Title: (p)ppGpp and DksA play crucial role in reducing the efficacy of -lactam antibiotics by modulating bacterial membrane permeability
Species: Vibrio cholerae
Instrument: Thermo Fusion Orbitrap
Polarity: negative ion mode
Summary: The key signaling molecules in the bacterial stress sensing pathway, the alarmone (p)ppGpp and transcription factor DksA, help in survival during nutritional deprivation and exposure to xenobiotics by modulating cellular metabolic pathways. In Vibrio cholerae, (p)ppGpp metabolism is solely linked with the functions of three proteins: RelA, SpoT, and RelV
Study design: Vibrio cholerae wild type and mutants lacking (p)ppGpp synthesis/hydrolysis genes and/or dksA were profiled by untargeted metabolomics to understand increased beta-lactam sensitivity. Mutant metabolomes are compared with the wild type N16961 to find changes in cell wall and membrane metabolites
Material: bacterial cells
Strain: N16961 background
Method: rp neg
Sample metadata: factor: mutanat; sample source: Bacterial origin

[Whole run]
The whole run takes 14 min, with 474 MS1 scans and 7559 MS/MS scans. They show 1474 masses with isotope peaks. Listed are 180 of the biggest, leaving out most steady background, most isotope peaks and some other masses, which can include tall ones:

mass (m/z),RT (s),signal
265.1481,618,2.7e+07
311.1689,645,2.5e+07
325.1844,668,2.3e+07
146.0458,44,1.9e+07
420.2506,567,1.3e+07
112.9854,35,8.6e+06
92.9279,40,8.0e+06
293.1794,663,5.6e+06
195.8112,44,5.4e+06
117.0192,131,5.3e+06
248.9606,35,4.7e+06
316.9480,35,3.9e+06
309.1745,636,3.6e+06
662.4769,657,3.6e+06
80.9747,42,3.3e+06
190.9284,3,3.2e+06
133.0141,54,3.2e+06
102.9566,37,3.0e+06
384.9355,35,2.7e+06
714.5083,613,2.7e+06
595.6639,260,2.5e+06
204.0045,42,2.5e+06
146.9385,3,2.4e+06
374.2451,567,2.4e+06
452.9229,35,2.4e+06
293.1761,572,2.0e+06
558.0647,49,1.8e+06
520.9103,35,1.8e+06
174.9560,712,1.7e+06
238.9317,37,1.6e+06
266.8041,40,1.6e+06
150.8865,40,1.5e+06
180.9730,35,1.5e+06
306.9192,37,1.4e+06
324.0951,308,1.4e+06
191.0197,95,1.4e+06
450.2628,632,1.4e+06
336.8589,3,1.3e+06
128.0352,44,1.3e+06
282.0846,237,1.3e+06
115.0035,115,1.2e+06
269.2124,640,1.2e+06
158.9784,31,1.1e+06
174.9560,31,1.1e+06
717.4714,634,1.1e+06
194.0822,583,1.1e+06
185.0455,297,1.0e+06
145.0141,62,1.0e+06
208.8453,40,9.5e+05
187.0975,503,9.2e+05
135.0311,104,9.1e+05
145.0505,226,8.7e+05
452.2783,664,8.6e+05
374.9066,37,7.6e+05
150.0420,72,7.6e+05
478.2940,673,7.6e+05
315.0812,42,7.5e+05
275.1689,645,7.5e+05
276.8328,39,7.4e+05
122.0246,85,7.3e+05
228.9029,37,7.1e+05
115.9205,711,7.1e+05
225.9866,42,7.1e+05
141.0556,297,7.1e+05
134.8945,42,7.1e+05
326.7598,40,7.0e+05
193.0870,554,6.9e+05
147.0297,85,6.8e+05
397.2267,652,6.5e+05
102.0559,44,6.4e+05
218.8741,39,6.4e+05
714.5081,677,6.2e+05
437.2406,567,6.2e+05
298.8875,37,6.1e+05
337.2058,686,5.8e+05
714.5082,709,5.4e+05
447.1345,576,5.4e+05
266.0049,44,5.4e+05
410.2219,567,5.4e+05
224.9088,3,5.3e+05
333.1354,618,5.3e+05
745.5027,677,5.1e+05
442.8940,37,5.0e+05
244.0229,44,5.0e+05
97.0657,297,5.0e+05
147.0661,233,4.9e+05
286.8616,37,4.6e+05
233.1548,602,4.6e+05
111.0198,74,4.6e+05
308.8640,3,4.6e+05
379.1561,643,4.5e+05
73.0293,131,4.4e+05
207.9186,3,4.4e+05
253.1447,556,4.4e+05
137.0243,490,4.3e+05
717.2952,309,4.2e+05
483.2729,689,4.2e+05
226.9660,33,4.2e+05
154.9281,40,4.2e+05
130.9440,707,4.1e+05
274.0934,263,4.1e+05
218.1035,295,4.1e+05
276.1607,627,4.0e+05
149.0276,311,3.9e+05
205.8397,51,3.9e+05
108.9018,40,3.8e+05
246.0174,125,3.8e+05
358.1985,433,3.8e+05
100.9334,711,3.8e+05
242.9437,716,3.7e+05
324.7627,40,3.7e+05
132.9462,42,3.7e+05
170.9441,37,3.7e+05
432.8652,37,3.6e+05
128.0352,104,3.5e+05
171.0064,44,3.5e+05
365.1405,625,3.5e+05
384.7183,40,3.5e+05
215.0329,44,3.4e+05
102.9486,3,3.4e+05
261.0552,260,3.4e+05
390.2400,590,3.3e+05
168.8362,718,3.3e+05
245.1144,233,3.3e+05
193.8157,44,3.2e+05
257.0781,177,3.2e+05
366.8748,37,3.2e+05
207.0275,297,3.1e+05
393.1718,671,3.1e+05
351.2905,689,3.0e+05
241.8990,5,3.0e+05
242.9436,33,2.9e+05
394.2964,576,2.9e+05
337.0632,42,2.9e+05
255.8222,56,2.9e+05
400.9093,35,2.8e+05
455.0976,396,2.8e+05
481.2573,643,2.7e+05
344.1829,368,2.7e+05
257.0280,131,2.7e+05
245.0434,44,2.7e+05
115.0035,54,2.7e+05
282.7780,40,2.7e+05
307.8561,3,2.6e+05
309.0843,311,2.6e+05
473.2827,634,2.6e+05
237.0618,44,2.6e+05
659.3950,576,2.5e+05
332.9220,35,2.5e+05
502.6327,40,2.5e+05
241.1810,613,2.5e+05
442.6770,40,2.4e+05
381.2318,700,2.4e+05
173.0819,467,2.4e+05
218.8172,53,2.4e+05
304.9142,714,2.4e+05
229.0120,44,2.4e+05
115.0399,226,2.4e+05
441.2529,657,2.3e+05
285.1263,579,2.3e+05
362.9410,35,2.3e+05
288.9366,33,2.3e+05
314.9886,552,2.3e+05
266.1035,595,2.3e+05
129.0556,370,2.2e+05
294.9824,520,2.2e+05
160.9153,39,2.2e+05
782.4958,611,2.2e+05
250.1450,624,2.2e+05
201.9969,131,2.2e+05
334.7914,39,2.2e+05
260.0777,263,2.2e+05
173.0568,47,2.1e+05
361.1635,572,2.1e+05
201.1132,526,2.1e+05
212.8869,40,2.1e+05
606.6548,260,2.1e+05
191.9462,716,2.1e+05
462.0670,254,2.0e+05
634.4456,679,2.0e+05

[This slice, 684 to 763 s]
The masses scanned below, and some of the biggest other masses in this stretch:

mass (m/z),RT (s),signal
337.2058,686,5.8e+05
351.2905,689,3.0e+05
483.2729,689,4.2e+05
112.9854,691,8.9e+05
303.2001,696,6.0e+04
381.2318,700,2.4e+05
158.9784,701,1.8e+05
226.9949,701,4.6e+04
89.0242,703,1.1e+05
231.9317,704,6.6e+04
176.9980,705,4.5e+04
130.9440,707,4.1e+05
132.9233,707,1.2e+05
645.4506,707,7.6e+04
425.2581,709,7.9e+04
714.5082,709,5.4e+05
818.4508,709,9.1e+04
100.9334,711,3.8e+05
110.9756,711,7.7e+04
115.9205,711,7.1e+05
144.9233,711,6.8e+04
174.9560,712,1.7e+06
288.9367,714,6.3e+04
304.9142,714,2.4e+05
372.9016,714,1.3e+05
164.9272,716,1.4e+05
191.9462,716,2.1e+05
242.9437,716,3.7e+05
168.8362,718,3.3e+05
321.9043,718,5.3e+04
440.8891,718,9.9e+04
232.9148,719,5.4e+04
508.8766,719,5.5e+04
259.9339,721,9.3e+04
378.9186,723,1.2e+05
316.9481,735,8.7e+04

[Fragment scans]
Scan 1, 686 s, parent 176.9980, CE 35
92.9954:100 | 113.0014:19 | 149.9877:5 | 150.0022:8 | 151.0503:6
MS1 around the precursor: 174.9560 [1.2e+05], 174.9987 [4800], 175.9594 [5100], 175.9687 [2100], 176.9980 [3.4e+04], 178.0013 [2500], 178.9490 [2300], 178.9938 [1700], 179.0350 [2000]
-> Composition C4H2F5O2-; not identified further. (p = 0.99).
Annotated peaks: 113.0014 = C3HF4-; 92.9954 = C3F3-

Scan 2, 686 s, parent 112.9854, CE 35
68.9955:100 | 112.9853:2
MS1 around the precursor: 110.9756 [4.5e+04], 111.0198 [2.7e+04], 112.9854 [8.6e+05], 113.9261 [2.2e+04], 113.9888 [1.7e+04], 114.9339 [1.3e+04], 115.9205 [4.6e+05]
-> Likely Trifluoroacetic acid, O=C(O)C(F)(F)F (C2HF3O2, [M-H]-). (p = 0.77). Class: Carboxylic acids and derivatives. This scan alone may not settle the call.
Ranked candidates for C2HF3O2 [M-H]-: 0.77 Trifluoroacetic acid, O=C(O)C(F)(F)F; 0.23 none of these
Annotated peaks: 112.9853 = precursor; 68.9955 = CF3-

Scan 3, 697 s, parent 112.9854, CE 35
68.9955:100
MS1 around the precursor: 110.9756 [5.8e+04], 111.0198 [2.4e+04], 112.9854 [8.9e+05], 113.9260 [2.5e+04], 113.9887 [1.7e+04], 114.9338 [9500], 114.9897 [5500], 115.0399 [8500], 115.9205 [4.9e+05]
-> Likely Trifluoroacetic acid, O=C(O)C(F)(F)F (C2HF3O2, [M-H]-). (p = 0.77). Class: Carboxylic acids and derivatives. This scan alone may not settle the call.
Ranked candidates for C2HF3O2 [M-H]-: 0.77 Trifluoroacetic acid, O=C(O)C(F)(F)F; 0.23 none of these
Annotated peaks: 68.9955 = CF3-

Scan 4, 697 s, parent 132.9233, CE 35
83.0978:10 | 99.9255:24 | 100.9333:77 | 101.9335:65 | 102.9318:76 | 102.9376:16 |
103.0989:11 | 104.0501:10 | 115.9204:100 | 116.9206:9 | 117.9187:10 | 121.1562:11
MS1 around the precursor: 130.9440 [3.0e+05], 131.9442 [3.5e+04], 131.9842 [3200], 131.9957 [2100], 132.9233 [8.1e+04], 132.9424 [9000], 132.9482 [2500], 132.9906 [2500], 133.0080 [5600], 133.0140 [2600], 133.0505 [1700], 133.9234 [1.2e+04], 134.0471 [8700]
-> Likely inorganic or metal-containing ion. (p = 0.80)

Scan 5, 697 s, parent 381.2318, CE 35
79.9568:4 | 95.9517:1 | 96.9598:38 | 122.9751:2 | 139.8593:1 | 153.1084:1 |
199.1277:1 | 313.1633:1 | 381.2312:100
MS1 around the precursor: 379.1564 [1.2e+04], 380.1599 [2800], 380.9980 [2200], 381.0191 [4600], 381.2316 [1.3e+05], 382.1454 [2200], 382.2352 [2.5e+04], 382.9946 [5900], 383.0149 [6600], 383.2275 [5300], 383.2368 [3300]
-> Tentatively 2-(2-tetradecoxyethoxy)ethyl hydrogen sulfate, CCCCCCCCCCCCCCOCCOCCOS(=O)(=O)O or a related isomer (C18H38O6S, [M-H]-). (p = 0.60). Class: Organic sulfuric acids and derivatives.
Annotated peaks: 381.2312 = precursor; 122.9751 = C2H3O4S-; 96.9598 = HO4S-

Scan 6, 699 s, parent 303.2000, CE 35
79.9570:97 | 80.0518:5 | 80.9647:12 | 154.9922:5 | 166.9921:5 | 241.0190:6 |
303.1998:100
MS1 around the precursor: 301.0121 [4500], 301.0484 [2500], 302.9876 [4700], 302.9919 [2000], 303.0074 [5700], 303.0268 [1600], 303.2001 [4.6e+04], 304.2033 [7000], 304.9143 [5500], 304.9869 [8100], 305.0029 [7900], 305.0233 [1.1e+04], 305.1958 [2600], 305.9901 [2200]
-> Ion formula probably C16H31O3S-. (p = 0.54).
Annotated peaks: 303.1998 = precursor; 80.9647 = HO3S-

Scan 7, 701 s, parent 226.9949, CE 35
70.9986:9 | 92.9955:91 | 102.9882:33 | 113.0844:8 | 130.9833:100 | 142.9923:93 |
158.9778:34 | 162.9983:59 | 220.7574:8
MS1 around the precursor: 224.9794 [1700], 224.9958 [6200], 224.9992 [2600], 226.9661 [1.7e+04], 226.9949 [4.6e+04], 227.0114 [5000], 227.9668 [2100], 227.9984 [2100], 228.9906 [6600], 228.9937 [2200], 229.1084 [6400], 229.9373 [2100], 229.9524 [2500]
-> Composition C5H2F7O2-; not identified further. (p = 0.99).
Annotated peaks: 162.9983 = C4HF6-; 142.9923 = C4F5-; 92.9955 = C3F3-

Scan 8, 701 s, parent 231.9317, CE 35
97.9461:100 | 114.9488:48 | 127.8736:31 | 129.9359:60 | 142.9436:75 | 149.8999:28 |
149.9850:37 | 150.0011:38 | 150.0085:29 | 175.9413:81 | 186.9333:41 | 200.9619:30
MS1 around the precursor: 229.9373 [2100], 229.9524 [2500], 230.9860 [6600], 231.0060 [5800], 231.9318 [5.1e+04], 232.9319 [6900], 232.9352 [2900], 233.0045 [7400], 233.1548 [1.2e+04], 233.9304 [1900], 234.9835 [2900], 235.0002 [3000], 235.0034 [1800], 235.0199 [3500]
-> Likely inorganic or metal-containing ion. (p = 0.80)

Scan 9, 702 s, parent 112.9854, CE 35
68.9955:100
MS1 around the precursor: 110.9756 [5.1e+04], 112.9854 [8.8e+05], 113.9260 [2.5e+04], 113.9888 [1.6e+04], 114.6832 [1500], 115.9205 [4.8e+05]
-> Likely Trifluoroacetic acid, O=C(O)C(F)(F)F (C2HF3O2, [M-H]-). (p = 0.77). Class: Carboxylic acids and derivatives. This scan alone may not settle the call.
Ranked candidates for C2HF3O2 [M-H]-: 0.77 Trifluoroacetic acid, O=C(O)C(F)(F)F; 0.23 none of these
Annotated peaks: 68.9955 = CF3-

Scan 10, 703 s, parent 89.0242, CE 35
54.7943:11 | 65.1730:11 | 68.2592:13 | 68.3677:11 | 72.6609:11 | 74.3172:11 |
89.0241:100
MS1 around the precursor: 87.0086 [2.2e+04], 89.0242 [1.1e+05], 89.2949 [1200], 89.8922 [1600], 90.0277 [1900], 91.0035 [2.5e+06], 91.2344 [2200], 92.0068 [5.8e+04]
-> Ion formula probably C3H5O3-. May be an in-source fragment.

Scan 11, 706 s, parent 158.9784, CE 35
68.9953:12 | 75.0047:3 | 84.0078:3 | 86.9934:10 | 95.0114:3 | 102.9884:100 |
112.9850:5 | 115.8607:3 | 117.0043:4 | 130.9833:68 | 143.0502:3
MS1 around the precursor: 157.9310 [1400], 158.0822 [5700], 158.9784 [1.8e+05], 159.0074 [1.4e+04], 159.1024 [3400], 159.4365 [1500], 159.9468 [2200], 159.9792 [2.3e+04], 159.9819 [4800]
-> Probably not a sample metabolite as such: magnesium adduct ion, MgC3H3O6-. (p = 0.86)

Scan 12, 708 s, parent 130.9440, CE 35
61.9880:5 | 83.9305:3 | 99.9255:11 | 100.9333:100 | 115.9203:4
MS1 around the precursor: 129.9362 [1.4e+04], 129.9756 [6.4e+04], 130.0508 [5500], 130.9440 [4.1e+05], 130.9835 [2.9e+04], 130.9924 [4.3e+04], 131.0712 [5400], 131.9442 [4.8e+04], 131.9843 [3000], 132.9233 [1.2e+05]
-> Likely inorganic or metal-containing ion. (p = 0.80)

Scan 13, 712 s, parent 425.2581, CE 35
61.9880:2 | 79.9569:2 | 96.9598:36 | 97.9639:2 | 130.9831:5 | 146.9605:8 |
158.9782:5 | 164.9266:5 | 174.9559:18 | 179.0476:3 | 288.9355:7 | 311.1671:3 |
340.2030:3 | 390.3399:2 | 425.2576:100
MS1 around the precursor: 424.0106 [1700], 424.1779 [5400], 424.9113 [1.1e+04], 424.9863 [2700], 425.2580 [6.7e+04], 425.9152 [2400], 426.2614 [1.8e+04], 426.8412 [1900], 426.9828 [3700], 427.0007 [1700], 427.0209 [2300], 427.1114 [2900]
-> Tentatively 2-[2-(2-tetradecoxyethoxy)ethoxy]ethyl hydrogen sulfate, CCCCCCCCCCCCCCOCCOCCOCCOS(=O)(=O)O or a related isomer (C20H42O7S, [M-H]-).

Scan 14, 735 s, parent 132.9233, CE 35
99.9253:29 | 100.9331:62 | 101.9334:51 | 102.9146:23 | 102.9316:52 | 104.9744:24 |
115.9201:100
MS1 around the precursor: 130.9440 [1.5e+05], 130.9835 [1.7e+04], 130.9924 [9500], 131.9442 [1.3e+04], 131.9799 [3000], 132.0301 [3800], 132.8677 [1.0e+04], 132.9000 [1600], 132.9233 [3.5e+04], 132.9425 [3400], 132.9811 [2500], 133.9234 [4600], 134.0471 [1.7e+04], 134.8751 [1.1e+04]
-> Likely inorganic or metal-containing ion. (p = 0.80)

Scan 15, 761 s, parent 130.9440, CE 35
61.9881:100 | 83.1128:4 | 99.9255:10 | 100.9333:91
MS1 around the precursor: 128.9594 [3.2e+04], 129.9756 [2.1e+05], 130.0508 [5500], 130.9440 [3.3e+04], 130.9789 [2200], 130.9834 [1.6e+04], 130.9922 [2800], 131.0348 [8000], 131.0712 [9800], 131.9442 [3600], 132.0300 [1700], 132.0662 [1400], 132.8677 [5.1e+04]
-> Likely inorganic or metal-containing ion. (p = 0.80) The spectrum may be mixed.

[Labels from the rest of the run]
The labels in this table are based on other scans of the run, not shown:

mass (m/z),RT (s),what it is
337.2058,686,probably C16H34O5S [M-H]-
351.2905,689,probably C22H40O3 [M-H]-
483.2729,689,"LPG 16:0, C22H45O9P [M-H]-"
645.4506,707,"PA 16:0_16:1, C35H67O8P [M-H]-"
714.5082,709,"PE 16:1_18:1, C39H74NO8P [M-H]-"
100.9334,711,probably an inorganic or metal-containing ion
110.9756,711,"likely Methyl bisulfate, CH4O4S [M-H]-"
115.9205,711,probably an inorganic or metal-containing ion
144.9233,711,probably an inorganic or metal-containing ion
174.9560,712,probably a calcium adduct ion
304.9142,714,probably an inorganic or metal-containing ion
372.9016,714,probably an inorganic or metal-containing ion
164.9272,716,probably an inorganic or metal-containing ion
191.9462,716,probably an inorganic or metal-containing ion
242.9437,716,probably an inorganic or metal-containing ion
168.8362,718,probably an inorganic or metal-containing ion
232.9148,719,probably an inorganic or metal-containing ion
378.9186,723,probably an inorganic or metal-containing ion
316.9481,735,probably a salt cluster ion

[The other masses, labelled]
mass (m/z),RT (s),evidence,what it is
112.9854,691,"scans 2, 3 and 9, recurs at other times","likely Trifluoroacetic acid, C2HF3O2 [M-H]-, usually a lab contaminant (perhaps background, or a peak's tail)"
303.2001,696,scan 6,tentatively C16H31O3S-
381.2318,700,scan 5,"tentatively 2-(2-tetradecoxyethoxy)ethyl hydrogen sulfate or an isomer, C18H38O6S [M-H]-, usually a lab contaminant"
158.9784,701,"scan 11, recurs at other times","probably a magnesium adduct ion (perhaps background, or a peak's tail)"
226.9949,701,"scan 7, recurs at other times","C5H2F7O2- (perhaps background, or a peak's tail)"
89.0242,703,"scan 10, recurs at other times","tentatively C3H5O3- (perhaps background, or a peak's tail)"
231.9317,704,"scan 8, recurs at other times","probably an inorganic or metal-containing ion (perhaps background, or a peak's tail)"
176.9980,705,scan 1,C4H2F5O2-
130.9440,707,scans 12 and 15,probably an inorganic or metal-containing ion
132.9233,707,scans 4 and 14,probably an inorganic or metal-containing ion
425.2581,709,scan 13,"tentatively 2-[2-(2-tetradecoxyethoxy)ethoxy]ethyl hydrogen sulfate or an isomer, C20H42O7S [M-H]-, usually a lab contaminant"
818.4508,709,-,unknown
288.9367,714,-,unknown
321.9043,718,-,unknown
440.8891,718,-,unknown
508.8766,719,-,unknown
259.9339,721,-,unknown